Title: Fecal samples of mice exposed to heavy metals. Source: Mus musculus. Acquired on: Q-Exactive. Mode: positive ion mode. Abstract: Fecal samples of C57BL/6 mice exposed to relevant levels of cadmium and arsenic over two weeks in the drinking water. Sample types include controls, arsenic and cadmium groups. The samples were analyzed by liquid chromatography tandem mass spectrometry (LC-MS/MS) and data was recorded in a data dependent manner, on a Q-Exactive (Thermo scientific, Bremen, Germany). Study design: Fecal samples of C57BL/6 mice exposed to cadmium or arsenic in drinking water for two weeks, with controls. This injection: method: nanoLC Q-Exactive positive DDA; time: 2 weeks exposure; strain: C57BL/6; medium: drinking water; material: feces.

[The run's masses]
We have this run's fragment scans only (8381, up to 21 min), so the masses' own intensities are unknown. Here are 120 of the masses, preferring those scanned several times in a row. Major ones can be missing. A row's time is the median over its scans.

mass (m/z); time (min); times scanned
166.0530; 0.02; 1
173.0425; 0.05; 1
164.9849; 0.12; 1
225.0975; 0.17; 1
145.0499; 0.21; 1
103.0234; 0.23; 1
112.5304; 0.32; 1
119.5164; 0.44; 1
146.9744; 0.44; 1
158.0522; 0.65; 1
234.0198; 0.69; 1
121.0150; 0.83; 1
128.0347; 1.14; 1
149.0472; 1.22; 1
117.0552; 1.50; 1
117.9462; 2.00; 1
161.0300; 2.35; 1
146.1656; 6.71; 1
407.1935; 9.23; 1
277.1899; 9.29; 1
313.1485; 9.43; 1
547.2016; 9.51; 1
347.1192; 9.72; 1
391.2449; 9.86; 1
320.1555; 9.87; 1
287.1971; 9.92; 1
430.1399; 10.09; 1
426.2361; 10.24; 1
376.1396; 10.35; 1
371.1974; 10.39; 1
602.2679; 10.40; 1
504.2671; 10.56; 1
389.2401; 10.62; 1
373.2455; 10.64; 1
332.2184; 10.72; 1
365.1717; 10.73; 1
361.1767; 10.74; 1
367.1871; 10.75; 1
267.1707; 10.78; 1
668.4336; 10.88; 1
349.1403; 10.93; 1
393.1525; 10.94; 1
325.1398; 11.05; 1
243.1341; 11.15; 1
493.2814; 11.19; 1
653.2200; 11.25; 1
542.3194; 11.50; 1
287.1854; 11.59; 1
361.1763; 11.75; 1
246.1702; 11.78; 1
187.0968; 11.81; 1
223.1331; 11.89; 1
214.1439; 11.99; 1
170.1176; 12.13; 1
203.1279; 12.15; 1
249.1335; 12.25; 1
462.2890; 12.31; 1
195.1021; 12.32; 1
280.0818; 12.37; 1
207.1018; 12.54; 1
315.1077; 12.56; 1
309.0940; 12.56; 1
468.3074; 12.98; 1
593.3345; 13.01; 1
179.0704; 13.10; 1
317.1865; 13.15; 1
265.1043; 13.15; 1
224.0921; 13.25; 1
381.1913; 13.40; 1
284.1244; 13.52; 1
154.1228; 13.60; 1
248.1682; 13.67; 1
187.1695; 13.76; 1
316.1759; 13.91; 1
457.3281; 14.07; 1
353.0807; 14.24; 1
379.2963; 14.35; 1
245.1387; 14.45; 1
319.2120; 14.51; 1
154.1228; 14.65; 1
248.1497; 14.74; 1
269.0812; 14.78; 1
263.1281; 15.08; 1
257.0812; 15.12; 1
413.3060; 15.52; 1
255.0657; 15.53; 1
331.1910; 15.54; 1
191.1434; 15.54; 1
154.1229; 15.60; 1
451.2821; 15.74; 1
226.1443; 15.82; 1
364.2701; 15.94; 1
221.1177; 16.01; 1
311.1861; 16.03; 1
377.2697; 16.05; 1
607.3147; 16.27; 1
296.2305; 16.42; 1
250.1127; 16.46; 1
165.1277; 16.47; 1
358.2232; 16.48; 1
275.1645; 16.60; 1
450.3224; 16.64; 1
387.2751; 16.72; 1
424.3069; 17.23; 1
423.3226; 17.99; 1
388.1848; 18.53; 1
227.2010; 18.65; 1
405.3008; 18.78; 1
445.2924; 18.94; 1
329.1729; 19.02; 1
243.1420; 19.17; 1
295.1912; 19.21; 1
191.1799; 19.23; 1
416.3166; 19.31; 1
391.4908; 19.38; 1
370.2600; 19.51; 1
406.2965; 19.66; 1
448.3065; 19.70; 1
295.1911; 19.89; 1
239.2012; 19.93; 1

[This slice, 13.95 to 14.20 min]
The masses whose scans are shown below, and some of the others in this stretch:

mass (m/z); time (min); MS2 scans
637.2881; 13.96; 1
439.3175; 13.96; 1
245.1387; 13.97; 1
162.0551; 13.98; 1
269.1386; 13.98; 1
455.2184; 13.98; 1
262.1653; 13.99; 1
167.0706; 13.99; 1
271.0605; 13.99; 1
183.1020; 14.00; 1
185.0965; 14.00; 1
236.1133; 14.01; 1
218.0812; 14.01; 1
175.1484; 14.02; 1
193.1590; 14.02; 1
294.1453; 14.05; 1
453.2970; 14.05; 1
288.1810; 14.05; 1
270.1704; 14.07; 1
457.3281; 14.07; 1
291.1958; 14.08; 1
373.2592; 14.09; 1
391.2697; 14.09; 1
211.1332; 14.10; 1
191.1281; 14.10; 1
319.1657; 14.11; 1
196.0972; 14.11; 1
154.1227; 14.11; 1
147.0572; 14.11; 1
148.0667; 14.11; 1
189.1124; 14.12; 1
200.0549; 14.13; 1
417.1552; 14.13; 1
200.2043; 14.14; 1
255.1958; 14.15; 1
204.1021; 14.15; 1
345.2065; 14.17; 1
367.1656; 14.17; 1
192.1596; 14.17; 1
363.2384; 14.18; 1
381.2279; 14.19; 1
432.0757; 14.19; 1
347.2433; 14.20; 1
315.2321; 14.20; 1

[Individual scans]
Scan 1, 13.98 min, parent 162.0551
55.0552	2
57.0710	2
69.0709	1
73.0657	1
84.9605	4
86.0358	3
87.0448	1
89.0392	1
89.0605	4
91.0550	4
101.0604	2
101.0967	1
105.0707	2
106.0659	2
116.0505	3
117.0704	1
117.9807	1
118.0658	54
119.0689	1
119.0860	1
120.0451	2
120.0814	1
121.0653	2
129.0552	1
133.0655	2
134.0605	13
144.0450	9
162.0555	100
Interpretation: [M+H]+ of C9H7NO2; best candidate, uncertain: Indole-3-carboxylic acid, O=C(O)c1c[nH]c2ccccc12. Likely class: Indoles and derivatives.
Fragment ions: 91.0550 = C7H7+ (loss of C2HNO2) | 116.0505 = C8H6N+ (loss of CH2O2) | 118.0658 = C8H8N+ (loss of CO2) | 134.0605 = C8H8NO+ (loss of CO) | 144.0450 = C9H6NO+ (loss of H2O) | 162.0555 = C9H8NO2+ (precursor)
Structure candidates for C9H7NO2 [M+H]+, most likely first: 56% Indole-3-carboxylic acid, O=C(O)c1c[nH]c2ccccc12 | 3% Indole-2-carboxylic acid, O=C(O)c1cc2ccccc2[nH]1 | 41% something else

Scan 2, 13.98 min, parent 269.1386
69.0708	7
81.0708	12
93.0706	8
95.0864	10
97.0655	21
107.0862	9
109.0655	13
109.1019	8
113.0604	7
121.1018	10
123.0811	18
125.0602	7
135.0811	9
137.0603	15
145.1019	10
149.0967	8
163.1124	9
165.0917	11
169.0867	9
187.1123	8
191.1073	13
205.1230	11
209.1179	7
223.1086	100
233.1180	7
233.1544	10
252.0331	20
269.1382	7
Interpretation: Tentative composition C14H21O5+.

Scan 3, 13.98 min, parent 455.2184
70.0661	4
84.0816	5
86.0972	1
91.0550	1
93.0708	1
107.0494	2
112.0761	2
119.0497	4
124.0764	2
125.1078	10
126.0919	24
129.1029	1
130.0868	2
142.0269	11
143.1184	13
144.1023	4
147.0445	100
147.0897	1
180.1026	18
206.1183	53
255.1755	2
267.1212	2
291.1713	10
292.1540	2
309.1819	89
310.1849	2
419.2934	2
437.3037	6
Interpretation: Formula candidates: C25H31N2O6+ 0.69. If right, neutral C25H30N2O6, [M+H]+. If C25H31N2O6+: fragments: 309.1819 C16H25N2O4+, 291.1713 C16H23N2O3+, 206.1183 C12H16NO2+, 180.1026 C10H14NO2+, 147.0445 C9H7O2+, 144.1023 C7H14NO2+, 143.1184 C7H15N2O+, 126.0919 C7H12NO+, 125.1078 C7H13N2+, 119.0497 C8H7O+, 84.0816 C5H10N+, 70.0661 C4H8N+.

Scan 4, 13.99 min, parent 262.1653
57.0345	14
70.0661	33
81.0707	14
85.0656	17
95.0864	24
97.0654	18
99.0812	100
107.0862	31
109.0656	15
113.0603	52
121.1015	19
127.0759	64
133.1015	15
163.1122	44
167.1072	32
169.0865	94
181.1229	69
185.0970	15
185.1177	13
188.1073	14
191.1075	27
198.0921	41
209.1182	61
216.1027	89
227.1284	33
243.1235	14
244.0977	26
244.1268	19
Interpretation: Tentative composition C12H24NO5+.
Fragment ions: 57.0345 = C3H5O+ | 70.0661 = C4H8N+ | 81.0707 = C6H9+ | 85.0656 = C5H9O+ | 95.0864 = C7H11+ | 97.0654 = C6H9O+ | 99.0812 = C6H11O+ | 107.0862 = C8H11+ | 109.0656 = C7H9O+ | 113.0603 = C6H9O2+ | 121.1015 = C9H13+ | 127.0759 = C7H11O2+ | 133.1015 = C10H13+ | 163.1122 = C11H15O+ | 167.1072 = C10H15O2+ | 169.0865 = C9H13O3+ | 181.1229 = C11H17O2+ | 185.1177 = C10H17O3+ (loss of C2H7NO2) | 191.1075 = C12H15O2+ | 209.1182 = C12H17O3+ (loss of 2 H2O + NH3) | 227.1284 = C12H19O4+ (loss of H2O + NH3)
Structure candidates for C12H20O5 [M+NH4]+, most likely first: 13% CCCC1OC(=O)C(O)CCC=CC(O)C1O | 87% something else

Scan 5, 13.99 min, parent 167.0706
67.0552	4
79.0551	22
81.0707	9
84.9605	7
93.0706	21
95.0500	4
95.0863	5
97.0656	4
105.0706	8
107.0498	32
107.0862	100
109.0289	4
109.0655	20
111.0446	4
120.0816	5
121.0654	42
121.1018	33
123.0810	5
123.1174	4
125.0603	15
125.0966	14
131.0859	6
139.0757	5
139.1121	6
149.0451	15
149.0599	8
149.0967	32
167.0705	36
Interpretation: C9H11O3+; most likely C9H10O3 as [M+H]+. No structure assigned.
Fragment ions: 79.0551 = C6H7+ (loss of C3H4O3) | 81.0707 = C6H9+ (loss of C3H2O3) | 93.0706 = C7H9+ (loss of C2H2O3) | 95.0863 = C7H11+ (loss of C2O3) | 97.0656 = C6H9O+ (loss of C3H2O2) | 105.0706 = C8H9+ (loss of CH2O3) | 107.0498 = C7H7O+ (loss of C2H4O2) | 109.0289 = C6H5O2+ (loss of C3H6O) | 109.0655 = C7H9O+ (loss of C2H2O2) | 121.0654 = C8H9O+ (loss of CH2O2) | 123.0810 = C8H11O+ (loss of CO2) | 125.0603 = C7H9O2+ (loss of C2H2O) | 139.0757 = C8H11O2+ (loss of CO) | 149.0599 = C9H9O2+ (loss of H2O) | 167.0705 = C9H11O3+ (precursor)

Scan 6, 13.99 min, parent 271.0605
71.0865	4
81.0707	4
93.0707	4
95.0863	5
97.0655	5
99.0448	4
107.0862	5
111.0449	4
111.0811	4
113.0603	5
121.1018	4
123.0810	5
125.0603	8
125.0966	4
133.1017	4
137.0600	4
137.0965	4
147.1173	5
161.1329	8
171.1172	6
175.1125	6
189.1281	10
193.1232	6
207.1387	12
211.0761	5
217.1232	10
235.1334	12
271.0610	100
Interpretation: Low-mass fragments fit 113.0603 C6H9O2+, 99.0448 C5H7O2+, 97.0655 C6H9O+, 93.0707 C7H9+, 81.0707 C6H9+, 71.0865 C5H11+.

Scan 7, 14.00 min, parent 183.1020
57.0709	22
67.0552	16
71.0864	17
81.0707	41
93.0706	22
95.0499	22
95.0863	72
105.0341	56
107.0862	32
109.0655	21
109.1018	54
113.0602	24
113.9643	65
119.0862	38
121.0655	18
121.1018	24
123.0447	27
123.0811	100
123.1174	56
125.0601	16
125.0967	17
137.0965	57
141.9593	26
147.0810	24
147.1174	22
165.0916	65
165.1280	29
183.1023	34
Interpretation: C10H15O3+; most likely C10H14O3 as [M+H]+. No structure assigned.
Fragment ions: 57.0709 = C4H9+ | 67.0552 = C5H7+ | 71.0864 = C5H11+ | 81.0707 = C6H9+ | 93.0706 = C7H9+ (loss of C3H6O3) | 95.0499 = C6H7O+ (loss of C4H8O2) | 95.0863 = C7H11+ (loss of C3H4O3) | 105.0341 = C7H5O+ | 107.0862 = C8H11+ (loss of C2H4O3) | 109.0655 = C7H9O+ (loss of C3H6O2) | 109.1018 = C8H13+ (loss of C2H2O3) | 113.0602 = C6H9O2+ (loss of C4H6O) | 119.0862 = C9H11+ (loss of CH2O2 + H2O) | 121.0655 = C8H9O+ (loss of C2H6O2) | 121.1018 = C9H13+ (loss of CH2O3) | 123.0447 = C7H7O2+ (loss of C3H8O) | 123.0811 = C8H11O+ (loss of C2H4O2) | 125.0601 = C7H9O2+ (loss of C3H6O) | 125.0967 = C8H13O+ (loss of C2H2O2) | 137.0965 = C9H13O+ (loss of CH2O2) | 147.0810 = C10H11O+ (loss of 2 H2O) | 165.0916 = C10H13O2+ (loss of H2O) | 183.1023 = C10H15O3+ (precursor)

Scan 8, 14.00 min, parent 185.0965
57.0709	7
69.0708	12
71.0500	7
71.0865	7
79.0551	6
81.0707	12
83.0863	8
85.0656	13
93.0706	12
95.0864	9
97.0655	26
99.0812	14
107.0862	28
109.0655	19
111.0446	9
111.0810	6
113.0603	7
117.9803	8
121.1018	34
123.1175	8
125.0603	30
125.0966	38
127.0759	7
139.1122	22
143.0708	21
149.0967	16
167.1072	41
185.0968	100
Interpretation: Tentative composition C13H13O+. Possibly formed in the source.

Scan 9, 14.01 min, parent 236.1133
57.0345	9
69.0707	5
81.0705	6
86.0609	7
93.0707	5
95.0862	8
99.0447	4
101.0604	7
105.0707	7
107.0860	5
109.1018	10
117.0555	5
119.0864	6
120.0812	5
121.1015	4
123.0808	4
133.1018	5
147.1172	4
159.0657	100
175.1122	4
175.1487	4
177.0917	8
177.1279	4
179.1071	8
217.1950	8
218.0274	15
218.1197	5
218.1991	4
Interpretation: Likely triacetin, CC(=O)OCC(COC(C)=O)OC(C)=O (C9H14O6, [M+NH4]+).
Fragment ions: 57.0345 = C3H5O+ | 69.0707 = C5H9+ | 81.0705 = C6H9+ | 93.0707 = C7H9+ | 95.0862 = C7H11+ | 99.0447 = C5H7O2+ | 101.0604 = C5H9O2+ | 105.0707 = C8H9+ | 107.0860 = C8H11+ | 109.1018 = C8H13+ | 117.0555 = C5H9O3+ | 123.0808 = C8H11O+ | 159.0657 = C7H11O4+ (loss of C2H7NO2)
Structure candidates for C9H14O6 [M+NH4]+, most likely first: 78% triacetin, CC(=O)OCC(COC(C)=O)OC(C)=O | 9% 1,1-diacetyloxypropan-2-yl acetate, CC(=O)OC(C)C(OC(C)=O)OC(C)=O | 5% 3,3-diacetyloxypropyl acetate, CC(=O)OCCC(OC(C)=O)OC(C)=O | 8% something else

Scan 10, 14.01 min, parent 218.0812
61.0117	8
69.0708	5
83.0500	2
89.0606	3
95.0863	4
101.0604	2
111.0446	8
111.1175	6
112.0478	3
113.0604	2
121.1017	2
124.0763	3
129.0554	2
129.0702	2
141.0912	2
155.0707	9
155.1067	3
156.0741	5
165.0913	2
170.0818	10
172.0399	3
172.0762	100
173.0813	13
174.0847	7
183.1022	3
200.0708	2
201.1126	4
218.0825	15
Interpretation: Formula candidates: C12H12NO3+ 0.93. If right, neutral C12H11NO3, [M+H]+. If C12H12NO3+: assigned ions: 172.0762 C11H10NO+, 111.0446 C6H7O2+. Neutral losses: CH2O2 to 172.0762.

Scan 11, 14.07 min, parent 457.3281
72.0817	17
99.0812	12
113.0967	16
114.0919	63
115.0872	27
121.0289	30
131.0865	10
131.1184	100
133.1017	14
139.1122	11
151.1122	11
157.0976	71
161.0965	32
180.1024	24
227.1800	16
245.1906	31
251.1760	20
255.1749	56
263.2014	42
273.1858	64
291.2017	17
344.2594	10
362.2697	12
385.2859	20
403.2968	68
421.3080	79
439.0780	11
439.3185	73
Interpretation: C24H45N2O6+; most likely C24H44N2O6 as [M+H]+. No structure assigned.
Fragment ions: 72.0817 = C4H10N+ | 99.0812 = C6H11O+ | 113.0967 = C7H13O+ | 114.0919 = C6H12NO+ | 115.0872 = C5H11N2O+ | 121.0289 = C7H5O2+ | 131.0865 = C10H11+ | 131.1184 = C6H15N2O+ | 133.1017 = C10H13+ | 139.1122 = C9H15O+ | 151.1122 = C10H15O+ | 157.0976 = C7H13N2O2+ | 161.0965 = C11H13O+ | 180.1024 = C10H14NO2+ | 227.1800 = C17H23+ | 245.1906 = C17H25O+ | 251.1760 = C14H23N2O2+ | 263.2014 = C17H27O2+ | 344.2594 = C22H34NO2+ | 362.2697 = C22H36NO3+ | 385.2859 = C24H37N2O2+ | 403.2968 = C24H39N2O3+ (loss of 3 H2O) | 421.3080 = C24H41N2O4+ (loss of 2 H2O) | 439.3185 = C24H43N2O5+ (loss of H2O)

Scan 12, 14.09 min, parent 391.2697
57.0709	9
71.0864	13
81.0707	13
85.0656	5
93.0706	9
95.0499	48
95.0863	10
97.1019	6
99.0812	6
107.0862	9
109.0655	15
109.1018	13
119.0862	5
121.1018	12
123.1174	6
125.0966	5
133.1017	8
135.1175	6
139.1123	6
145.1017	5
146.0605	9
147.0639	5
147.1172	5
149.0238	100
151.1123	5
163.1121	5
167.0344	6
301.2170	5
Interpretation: Tentative composition C20H39O7+. Another ion of the same compound would help confirm this.
Fragment ions: 57.0709 = C4H9+ | 71.0864 = C5H11+ | 81.0707 = C6H9+ | 85.0656 = C5H9O+ | 93.0706 = C7H9+ | 95.0499 = C6H7O+ | 95.0863 = C7H11+ | 97.1019 = C7H13+ | 99.0812 = C6H11O+ | 107.0862 = C8H11+ | 109.0655 = C7H9O+ | 109.1018 = C8H13+ | 119.0862 = C9H11+ | 121.1018 = C9H13+ | 123.1174 = C9H15+ | 125.0966 = C8H13O+ | 133.1017 = C10H13+ | 135.1175 = C10H15+ | 139.1123 = C9H15O+ | 145.1017 = C11H13+ | 147.1172 = C11H15+ | 149.0238 = C8H5O3+ | 151.1123 = C10H15O+ | 163.1121 = C11H15O+ | 167.0344 = C8H7O4+ | 301.2170 = C20H29O2+

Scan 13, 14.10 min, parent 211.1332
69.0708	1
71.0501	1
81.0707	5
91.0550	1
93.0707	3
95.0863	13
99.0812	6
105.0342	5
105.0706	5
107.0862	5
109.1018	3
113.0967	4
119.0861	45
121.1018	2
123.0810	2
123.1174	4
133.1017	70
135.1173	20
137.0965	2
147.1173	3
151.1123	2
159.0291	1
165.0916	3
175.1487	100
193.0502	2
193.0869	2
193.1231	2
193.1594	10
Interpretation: C12H19O3+; most likely C12H18O3 as [M+H]+. No structure assigned.
Fragment ions: 81.0707 = C6H9+ | 95.0863 = C7H11+ | 99.0812 = C6H11O+ | 105.0342 = C7H5O+ | 105.0706 = C8H9+ | 107.0862 = C8H11+ | 119.0861 = C9H11+ (loss of C3H8O3) | 133.1017 = C10H13+ (loss of C2H6O3) | 135.1173 = C10H15+ (loss of C2H4O3)

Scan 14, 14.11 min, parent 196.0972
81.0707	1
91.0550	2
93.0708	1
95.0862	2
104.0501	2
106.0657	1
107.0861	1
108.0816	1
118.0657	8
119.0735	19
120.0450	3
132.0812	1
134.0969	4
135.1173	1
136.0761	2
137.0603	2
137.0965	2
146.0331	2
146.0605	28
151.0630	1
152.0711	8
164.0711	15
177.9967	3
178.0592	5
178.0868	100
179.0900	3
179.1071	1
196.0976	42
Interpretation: C10H14NO3+; most likely C10H13NO3 as [M+H]+. No structure assigned.
Fragment ions: 118.0657 = C8H8N+ (loss of C2H6O3) | 119.0735 = C8H9N+• | 134.0969 = C9H12N+ (loss of CH2O3) | 146.0605 = C9H8NO+ | 152.0711 = C8H10NO2+ (loss of C2H4O) | 164.0711 = C9H10NO2+ (loss of CH4O) | 178.0868 = C10H12NO2+ (loss of H2O) | 196.0976 = C10H14NO3+ (precursor)

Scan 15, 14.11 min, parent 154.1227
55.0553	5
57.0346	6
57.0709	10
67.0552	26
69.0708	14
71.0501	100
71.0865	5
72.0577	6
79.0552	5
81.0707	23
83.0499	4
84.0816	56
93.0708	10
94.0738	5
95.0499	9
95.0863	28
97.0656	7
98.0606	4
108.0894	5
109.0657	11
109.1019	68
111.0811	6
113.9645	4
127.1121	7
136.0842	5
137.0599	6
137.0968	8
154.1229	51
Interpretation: Ion formula C9H16NO+; adduct and structure open.
Fragment ions: 55.0553 = C4H7+ (loss of C5H9NO) | 57.0346 = C3H5O+ (loss of C6H11N) | 57.0709 = C4H9+ (loss of C5H7NO) | 67.0552 = C5H7+ (loss of C4H9NO) | 69.0708 = C5H9+ (loss of C4H7NO) | 71.0501 = C4H7O+ (loss of C5H9N) | 71.0865 = C5H11+ (loss of C4H5NO) | 79.0552 = C6H7+ (loss of C3H9NO) | 81.0707 = C6H9+ (loss of C3H7NO) | 83.0499 = C5H7O+ (loss of C4H9N) | 84.0816 = C5H10N+ (loss of C4H6O) | 93.0708 = C7H9+ (loss of C2H7NO) | 95.0499 = C6H7O+ (loss of C3H9N) | 95.0863 = C7H11+ (loss of C2H5NO) | 97.0656 = C6H9O+ (loss of C3H7N) | 109.0657 = C7H9O+ (loss of C2H7N) | 109.1019 = C8H13+ (loss of CH3NO) | 111.0811 = C7H11O+ (loss of C2H5N) | 127.1121 = C8H15O+ (loss of HCN) | 137.0968 = C9H13O+ (loss of NH3) | 154.1229 = C9H16NO+ (precursor)

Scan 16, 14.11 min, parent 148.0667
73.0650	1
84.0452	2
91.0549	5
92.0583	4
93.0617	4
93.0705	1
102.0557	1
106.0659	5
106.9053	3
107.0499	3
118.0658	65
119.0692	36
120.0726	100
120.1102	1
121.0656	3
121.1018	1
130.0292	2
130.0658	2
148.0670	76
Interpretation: Tentative composition C9H8NO+. The selected precursor is its M+2 isotope peak.

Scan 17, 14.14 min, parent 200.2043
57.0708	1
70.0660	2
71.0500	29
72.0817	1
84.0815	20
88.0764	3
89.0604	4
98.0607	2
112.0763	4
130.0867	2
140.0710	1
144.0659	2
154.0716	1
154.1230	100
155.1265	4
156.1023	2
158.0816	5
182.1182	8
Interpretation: Unknown.

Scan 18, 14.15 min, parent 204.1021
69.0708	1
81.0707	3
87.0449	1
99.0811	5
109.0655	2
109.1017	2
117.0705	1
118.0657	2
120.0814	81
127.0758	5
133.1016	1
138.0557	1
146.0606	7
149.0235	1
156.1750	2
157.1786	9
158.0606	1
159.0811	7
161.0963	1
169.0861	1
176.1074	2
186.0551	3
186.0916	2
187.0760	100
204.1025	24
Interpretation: Ion formula C12H14NO2+; adduct and structure open.
Fragment ions: 99.0811 = C6H11O+ | 120.0814 = C8H10N+ (loss of C4H4O2) | 127.0758 = C7H11O2+ (loss of C5H3N) | 146.0606 = C9H8NO+ (loss of C3H6O) | 159.0811 = C11H11O+ (loss of CH3NO) | 187.0760 = C12H11O2+ (loss of NH3) | 204.1025 = C12H14NO2+ (precursor)

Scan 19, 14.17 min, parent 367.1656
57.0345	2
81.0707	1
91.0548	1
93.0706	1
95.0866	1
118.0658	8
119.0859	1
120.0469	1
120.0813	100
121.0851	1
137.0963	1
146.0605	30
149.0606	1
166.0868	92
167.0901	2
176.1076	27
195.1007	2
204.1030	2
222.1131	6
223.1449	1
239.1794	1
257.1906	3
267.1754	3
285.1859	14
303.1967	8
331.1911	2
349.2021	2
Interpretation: C21H23N2O4+; most likely C21H22N2O4 as [M+H]+. No structure assigned. Likely class: Carboxylic acids and derivatives.
Fragment ions: 118.0658 = C8H8N+ | 120.0813 = C8H10N+ | 146.0605 = C9H8NO+ | 166.0868 = C9H12NO2+ | 176.1076 = C11H14NO+ | 222.1131 = C12H16NO3+

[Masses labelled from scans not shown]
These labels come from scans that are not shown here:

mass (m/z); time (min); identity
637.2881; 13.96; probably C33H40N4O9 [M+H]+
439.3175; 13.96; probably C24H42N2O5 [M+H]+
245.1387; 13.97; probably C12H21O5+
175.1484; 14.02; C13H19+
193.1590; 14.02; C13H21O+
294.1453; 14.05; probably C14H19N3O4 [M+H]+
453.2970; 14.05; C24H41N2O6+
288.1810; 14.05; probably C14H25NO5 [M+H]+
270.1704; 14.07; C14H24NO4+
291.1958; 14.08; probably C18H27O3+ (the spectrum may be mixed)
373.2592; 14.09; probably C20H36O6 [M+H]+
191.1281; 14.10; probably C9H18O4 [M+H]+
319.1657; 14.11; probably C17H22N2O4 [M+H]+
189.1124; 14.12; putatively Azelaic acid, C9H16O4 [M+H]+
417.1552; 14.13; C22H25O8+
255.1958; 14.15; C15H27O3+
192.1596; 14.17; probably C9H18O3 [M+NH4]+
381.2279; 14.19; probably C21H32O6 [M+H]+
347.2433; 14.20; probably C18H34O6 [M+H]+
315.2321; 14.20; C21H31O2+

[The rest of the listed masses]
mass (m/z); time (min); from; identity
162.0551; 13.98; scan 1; tentatively Indole-3-carboxylic acid, C9H7NO2 [M+H]+
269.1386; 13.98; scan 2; tentatively C14H21O5+
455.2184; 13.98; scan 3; no label
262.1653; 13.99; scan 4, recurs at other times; tentatively C12H24NO5+ (perhaps background, or a peak's tail)
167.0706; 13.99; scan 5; probably C9H10O3 [M+H]+
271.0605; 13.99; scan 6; no label
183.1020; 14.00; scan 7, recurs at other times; probably C10H14O3 [M+H]+ (perhaps background, or a peak's tail)
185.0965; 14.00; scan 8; tentatively C13H13O+
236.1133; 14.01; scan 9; likely triacetin, C9H14O6 [M+NH4]+
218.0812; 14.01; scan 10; no label
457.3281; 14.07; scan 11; probably C24H44N2O6 [M+H]+
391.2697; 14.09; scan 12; tentatively C20H39O7+
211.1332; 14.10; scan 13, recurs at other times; probably C12H18O3 [M+H]+ (perhaps background, or a peak's tail)
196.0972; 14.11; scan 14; probably C10H13NO3 [M+H]+
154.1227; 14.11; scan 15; C9H16NO+
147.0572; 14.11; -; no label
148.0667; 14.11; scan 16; perhaps an isotope peak of C9H8NO+
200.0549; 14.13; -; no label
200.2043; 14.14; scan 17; no label
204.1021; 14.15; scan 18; C12H14NO2+
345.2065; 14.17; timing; probably [M+H-2H2O]+ of the molecule that gives 381.2279 (C21H32O6)
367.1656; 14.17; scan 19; probably C21H22N2O4 [M+H]+
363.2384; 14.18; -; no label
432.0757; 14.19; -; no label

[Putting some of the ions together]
- At 14.19 min, 2 masses probably come from one molecule, C21H32O6: 381.2279 [M+H]+ and 345.2065 [M+H-2H2O]+.